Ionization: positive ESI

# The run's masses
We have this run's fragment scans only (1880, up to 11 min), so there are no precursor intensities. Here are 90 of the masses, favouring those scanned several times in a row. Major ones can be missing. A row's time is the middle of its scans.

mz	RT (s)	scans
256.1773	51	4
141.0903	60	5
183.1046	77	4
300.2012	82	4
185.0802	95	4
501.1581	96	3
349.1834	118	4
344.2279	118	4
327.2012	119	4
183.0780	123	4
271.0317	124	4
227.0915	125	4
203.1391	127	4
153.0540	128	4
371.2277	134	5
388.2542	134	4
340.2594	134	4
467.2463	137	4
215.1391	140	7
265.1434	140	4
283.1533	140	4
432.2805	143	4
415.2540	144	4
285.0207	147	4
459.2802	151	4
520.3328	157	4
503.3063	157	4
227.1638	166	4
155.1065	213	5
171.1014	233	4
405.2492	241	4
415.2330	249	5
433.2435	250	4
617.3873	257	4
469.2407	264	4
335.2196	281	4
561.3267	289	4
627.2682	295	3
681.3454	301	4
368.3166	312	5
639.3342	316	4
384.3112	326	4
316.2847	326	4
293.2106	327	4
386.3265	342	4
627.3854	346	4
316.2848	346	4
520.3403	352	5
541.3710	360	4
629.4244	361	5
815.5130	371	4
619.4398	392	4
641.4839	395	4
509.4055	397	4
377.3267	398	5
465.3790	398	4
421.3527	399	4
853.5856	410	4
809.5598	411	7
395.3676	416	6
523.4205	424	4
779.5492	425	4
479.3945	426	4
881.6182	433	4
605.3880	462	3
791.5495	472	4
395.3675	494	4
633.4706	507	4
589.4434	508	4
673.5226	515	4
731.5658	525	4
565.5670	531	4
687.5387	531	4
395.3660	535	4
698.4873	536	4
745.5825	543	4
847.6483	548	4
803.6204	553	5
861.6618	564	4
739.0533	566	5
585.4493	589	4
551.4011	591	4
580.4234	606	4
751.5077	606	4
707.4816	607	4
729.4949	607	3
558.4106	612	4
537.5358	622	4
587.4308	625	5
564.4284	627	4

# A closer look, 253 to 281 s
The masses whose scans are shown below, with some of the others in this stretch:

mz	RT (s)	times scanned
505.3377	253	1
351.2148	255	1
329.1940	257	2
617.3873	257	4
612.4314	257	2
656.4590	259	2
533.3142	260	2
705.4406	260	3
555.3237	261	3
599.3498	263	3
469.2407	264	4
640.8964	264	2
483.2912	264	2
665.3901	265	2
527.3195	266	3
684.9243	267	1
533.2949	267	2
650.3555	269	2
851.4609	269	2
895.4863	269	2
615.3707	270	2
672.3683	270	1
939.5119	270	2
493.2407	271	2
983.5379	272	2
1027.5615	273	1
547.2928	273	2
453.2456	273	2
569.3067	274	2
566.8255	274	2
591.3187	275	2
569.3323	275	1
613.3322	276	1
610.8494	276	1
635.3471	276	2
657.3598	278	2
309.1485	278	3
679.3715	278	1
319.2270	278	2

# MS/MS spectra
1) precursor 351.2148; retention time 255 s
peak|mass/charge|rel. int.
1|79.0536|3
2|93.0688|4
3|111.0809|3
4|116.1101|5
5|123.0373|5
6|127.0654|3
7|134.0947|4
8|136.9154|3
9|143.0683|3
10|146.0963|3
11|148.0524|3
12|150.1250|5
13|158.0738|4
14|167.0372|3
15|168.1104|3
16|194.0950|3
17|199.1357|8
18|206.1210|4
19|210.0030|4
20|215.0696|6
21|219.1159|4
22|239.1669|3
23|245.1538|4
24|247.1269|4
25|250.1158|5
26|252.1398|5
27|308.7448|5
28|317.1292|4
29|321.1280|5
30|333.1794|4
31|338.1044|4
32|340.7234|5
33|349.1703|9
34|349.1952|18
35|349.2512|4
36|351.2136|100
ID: Tentative composition C18H32NaO5+. This scan alone may not settle the call.

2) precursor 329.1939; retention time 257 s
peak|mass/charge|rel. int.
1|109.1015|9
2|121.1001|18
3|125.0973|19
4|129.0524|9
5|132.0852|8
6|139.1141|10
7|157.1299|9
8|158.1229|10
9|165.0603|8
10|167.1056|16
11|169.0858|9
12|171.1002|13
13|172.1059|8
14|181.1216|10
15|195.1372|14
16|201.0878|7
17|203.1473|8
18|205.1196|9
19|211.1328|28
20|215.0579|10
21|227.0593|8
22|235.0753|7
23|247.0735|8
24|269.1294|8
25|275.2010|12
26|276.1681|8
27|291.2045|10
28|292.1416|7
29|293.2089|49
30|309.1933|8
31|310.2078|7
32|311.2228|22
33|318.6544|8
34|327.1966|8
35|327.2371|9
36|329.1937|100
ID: Small ions: 169.0858 C9H13O3+, 109.1015 C8H13+. No confident formula. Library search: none.

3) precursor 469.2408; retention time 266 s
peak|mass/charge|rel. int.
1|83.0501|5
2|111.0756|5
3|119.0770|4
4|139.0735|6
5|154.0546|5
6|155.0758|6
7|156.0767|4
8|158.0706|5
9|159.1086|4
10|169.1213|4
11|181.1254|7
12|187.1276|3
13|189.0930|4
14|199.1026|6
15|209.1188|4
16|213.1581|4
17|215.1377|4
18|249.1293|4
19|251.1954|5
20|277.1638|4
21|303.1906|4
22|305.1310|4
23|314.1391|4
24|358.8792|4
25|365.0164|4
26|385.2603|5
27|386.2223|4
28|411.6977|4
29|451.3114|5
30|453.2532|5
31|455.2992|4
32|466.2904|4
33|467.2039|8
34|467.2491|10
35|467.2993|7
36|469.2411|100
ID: Tentative composition C23H34N4NaO5+. Another ion of the same compound would help confirm this.

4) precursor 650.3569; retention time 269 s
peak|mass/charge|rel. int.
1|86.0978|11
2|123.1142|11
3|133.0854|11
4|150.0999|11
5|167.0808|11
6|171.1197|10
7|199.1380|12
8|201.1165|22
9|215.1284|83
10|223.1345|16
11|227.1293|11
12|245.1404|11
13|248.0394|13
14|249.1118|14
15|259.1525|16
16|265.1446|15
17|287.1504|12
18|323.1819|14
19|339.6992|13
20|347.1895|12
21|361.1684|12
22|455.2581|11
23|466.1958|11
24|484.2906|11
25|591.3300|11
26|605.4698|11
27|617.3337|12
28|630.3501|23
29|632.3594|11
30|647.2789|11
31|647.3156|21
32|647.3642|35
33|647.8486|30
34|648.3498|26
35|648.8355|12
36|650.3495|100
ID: Mass differences fit HF to 630.3501. Small ions: 133.0854 C6H13O3+. No confident formula. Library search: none.

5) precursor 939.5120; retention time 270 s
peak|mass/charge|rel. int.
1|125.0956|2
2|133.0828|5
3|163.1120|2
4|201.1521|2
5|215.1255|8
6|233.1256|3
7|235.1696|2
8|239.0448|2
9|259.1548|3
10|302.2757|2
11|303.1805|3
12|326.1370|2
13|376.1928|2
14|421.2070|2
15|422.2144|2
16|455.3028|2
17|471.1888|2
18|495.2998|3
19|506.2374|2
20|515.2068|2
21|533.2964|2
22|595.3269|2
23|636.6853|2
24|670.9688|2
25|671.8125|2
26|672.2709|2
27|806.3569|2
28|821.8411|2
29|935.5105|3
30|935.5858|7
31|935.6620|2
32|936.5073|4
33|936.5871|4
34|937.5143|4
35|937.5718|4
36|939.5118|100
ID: Small ions: 163.1120 C11H15O+, 125.0956 C8H13O+. No confident formula. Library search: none.

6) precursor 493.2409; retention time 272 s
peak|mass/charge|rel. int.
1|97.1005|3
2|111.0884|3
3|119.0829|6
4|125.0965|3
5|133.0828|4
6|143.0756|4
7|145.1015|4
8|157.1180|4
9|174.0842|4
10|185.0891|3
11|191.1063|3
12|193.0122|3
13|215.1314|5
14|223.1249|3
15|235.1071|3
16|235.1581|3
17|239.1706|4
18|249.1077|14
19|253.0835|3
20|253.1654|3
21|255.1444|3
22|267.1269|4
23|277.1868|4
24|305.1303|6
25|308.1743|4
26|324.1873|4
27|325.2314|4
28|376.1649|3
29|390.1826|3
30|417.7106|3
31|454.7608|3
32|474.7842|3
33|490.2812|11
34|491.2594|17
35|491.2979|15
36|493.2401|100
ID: Tentative composition C24H38NaO9+. Another ion of the same compound would help confirm this.

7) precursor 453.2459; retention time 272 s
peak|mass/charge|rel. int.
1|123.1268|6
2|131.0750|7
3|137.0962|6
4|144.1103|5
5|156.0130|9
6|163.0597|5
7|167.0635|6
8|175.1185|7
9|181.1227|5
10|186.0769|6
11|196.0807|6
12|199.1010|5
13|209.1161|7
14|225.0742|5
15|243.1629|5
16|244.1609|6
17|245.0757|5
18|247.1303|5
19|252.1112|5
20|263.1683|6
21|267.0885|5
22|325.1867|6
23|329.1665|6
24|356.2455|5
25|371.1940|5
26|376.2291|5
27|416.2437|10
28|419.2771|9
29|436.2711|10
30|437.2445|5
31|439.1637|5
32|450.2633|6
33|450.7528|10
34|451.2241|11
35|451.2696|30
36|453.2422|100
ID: Small ions: 163.0597 C6H11O5+, 137.0962 C9H13O+. Possible markers: 163.0597 (hexose oxonium). No confident formula. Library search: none.

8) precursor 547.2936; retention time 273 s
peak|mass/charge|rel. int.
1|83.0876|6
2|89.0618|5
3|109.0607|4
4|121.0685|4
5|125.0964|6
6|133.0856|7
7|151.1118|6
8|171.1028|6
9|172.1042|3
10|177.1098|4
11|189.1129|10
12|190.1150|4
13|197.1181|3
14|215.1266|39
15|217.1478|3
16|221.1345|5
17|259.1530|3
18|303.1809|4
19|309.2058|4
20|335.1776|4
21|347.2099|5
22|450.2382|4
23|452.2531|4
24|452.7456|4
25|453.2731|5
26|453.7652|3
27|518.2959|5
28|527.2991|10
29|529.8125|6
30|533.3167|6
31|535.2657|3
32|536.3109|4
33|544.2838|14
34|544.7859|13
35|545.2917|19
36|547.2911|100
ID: Small ions: 151.1118 C10H15O+, 133.0856 C6H13O3+, 125.0964 C8H13O+. Possible markers: 133.0856 (polyethylene glycol unit). No confident formula. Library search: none.

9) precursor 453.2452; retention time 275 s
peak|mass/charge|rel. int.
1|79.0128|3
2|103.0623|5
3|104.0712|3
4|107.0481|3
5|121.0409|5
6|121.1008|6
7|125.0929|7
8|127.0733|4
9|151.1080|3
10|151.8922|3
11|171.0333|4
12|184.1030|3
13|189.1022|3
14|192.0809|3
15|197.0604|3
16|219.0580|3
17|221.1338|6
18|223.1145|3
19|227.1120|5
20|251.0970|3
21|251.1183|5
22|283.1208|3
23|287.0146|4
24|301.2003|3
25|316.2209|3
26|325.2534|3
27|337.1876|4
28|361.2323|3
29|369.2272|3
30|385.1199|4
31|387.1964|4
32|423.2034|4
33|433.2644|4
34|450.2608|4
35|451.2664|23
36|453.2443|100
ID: Small ions: 151.1080 C5H15N2O3+, 121.1008 C9H13+. No confident formula. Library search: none.

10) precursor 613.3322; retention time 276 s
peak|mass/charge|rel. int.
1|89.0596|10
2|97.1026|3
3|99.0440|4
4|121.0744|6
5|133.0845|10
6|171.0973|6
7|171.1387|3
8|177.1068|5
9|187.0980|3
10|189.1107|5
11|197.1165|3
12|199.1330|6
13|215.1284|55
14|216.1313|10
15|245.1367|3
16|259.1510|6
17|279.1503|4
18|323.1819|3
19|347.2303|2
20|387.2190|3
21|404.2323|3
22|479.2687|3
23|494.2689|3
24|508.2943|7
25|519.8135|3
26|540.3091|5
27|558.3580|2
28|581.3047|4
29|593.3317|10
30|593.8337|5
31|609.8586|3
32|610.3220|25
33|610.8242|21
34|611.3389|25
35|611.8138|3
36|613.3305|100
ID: Small ions: 99.0440 C5H7O2+, 89.0596 C4H9O2+. Possible markers: 89.0596 (polyethylene glycol unit). No confident formula. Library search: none.

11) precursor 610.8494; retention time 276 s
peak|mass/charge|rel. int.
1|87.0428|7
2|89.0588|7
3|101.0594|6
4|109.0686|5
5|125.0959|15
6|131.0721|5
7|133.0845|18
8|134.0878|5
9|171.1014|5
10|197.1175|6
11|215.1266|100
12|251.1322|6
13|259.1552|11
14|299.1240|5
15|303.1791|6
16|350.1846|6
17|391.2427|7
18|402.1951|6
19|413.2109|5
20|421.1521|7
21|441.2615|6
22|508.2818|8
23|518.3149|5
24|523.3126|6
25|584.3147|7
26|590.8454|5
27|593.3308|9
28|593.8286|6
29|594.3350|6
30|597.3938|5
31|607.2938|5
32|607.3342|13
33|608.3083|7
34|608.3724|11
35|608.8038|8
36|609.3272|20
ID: Small ions: 171.1014 C9H15O3+, 125.0959 C8H13O+, 101.0594 C5H9O2+. No confident formula. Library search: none.

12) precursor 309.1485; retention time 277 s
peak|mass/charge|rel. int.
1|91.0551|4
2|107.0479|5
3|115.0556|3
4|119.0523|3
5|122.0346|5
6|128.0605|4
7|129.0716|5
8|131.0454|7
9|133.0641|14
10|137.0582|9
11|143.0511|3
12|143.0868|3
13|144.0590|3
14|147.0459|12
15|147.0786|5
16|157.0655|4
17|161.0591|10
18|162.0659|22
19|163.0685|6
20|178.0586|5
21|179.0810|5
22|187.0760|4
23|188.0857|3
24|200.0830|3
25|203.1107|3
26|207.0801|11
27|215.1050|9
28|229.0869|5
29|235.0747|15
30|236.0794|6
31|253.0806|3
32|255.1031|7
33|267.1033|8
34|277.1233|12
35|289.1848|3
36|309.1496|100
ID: Ion formula C20H21O3+; adduct and structure open. This scan alone may not settle the call.

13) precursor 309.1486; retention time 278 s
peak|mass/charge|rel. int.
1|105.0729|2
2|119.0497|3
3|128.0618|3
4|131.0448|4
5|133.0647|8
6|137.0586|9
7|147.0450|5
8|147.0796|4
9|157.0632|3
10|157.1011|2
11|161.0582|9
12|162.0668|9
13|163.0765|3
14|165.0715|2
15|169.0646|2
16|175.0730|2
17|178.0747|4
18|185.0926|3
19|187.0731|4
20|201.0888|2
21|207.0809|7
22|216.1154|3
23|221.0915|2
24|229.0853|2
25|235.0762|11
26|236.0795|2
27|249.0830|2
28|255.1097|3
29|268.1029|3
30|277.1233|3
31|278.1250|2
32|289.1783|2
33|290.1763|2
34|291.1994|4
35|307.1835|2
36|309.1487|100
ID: Ion formula C20H21O3+; adduct and structure open. This scan alone may not settle the call.

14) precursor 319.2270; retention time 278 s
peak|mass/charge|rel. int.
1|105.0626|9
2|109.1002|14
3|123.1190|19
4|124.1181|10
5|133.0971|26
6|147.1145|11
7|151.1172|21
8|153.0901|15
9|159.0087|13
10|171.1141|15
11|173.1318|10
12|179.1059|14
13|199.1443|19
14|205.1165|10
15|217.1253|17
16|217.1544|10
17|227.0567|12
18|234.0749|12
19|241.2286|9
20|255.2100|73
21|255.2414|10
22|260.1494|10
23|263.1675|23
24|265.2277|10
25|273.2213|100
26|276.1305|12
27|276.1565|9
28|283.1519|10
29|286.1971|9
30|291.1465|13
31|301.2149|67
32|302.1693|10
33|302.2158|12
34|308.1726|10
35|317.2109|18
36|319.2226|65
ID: Mass differences fit CH2O2 to 273.2213, CH2O2 + H2O to 255.2100. Candidate ion formulas, none certain: C20H31O3+, score 0.78. Under C20H31O3+: fragments: 301.2149 C20H29O2+, 273.2213 C19H29O+, 255.2100 C19H27+, 179.1059 C11H15O2+, 173.1318 C13H17+, 153.0901 C9H13O2+, 109.1002 C8H13+. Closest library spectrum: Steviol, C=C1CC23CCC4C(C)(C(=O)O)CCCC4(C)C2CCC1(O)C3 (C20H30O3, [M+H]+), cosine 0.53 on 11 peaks; too weak to name it.

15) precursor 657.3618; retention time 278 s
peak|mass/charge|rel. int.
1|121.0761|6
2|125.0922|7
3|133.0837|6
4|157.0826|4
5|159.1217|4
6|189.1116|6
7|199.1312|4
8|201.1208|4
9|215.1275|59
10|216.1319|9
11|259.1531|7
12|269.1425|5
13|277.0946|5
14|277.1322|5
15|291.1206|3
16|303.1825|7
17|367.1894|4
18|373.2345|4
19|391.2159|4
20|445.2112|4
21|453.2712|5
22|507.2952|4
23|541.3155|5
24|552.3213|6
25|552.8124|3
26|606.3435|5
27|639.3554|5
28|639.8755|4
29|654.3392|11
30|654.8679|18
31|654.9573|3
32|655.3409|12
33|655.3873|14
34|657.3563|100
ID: Tentative composition C35H54NaO10+. This scan alone may not settle the call.

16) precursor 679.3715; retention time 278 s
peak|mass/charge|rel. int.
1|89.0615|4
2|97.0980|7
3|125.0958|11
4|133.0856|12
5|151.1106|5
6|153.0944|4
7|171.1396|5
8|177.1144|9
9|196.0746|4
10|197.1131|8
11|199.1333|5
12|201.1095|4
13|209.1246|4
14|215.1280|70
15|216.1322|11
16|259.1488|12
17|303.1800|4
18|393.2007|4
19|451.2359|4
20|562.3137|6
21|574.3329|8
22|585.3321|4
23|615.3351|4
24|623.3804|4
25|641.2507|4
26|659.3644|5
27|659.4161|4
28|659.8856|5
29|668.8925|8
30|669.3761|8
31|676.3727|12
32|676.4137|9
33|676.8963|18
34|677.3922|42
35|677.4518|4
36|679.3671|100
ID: Small ions: 133.0856 C6H13O3+, 125.0958 C8H13O+. Possible markers: 133.0856 (polyethylene glycol unit). No confident formula. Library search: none.

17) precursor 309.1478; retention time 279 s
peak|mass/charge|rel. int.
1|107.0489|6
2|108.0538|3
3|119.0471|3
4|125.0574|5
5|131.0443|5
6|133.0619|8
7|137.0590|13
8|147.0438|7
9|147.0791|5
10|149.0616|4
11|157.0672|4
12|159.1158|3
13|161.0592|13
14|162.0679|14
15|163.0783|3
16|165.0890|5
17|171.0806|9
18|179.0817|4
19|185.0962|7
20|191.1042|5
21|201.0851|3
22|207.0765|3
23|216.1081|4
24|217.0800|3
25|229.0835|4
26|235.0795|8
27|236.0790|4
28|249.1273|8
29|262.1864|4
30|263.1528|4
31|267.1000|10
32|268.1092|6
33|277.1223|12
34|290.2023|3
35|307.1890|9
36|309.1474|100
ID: C20H21O3+; most likely C20H20O3 as [M+H]+. No structure assigned.

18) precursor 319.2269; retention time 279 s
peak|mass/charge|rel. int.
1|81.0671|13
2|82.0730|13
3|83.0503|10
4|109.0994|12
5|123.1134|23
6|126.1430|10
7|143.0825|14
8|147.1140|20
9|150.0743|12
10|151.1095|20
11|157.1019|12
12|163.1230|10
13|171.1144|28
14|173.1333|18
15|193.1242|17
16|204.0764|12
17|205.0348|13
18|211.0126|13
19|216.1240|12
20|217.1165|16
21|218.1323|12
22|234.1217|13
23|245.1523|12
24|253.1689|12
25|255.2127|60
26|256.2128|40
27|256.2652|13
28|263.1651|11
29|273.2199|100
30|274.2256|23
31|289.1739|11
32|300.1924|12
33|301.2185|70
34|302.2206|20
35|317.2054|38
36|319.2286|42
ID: Ion formula C20H31O3+; adduct and structure open. This scan alone may not settle the call.

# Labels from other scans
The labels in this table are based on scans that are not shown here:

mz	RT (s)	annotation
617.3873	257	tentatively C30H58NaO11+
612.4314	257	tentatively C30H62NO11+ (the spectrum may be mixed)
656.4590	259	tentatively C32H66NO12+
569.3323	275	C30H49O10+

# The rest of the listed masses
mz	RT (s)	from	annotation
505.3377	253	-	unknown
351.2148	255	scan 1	tentatively C18H32NaO5+
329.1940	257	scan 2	unknown
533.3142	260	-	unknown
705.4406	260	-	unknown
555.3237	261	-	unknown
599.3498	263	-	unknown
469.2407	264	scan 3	tentatively C23H34N4NaO5+
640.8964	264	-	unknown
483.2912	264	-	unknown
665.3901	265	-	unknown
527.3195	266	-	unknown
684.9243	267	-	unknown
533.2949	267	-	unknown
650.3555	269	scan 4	unknown
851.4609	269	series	likely an ethoxylated polymer, in a series with steps of C2H4O
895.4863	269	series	likely an ethoxylated polymer, in a series with steps of C2H4O
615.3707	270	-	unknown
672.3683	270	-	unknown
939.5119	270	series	likely an ethoxylated polymer, in a series with steps of C2H4O
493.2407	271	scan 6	tentatively C24H38NaO9+
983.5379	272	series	likely an ethoxylated polymer, in a series with steps of C2H4O
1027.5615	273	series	likely an ethoxylated polymer, in a series with steps of C2H4O
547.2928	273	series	likely an ethoxylated polymer, in a series with steps of C2H4O
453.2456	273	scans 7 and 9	unknown
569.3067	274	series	likely an ethoxylated polymer, in a series with steps of C2H4O
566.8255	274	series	likely an ethoxylated polymer, in a series with steps of C2H4O
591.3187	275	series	likely an ethoxylated polymer, in a series with steps of C2H4O
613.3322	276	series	likely an ethoxylated polymer, in a series with steps of C2H4O
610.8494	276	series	likely an ethoxylated polymer, in a series with steps of C2H4O
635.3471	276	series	likely an ethoxylated polymer, in a series with steps of C2H4O
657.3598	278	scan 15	tentatively C35H54NaO10+, in a PEG-type series, so probably a contaminant
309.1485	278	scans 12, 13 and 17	probably C20H20O3 [M+H]+
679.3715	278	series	likely an ethoxylated polymer, in a series with steps of C2H4O
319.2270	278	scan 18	probably C20H31O3+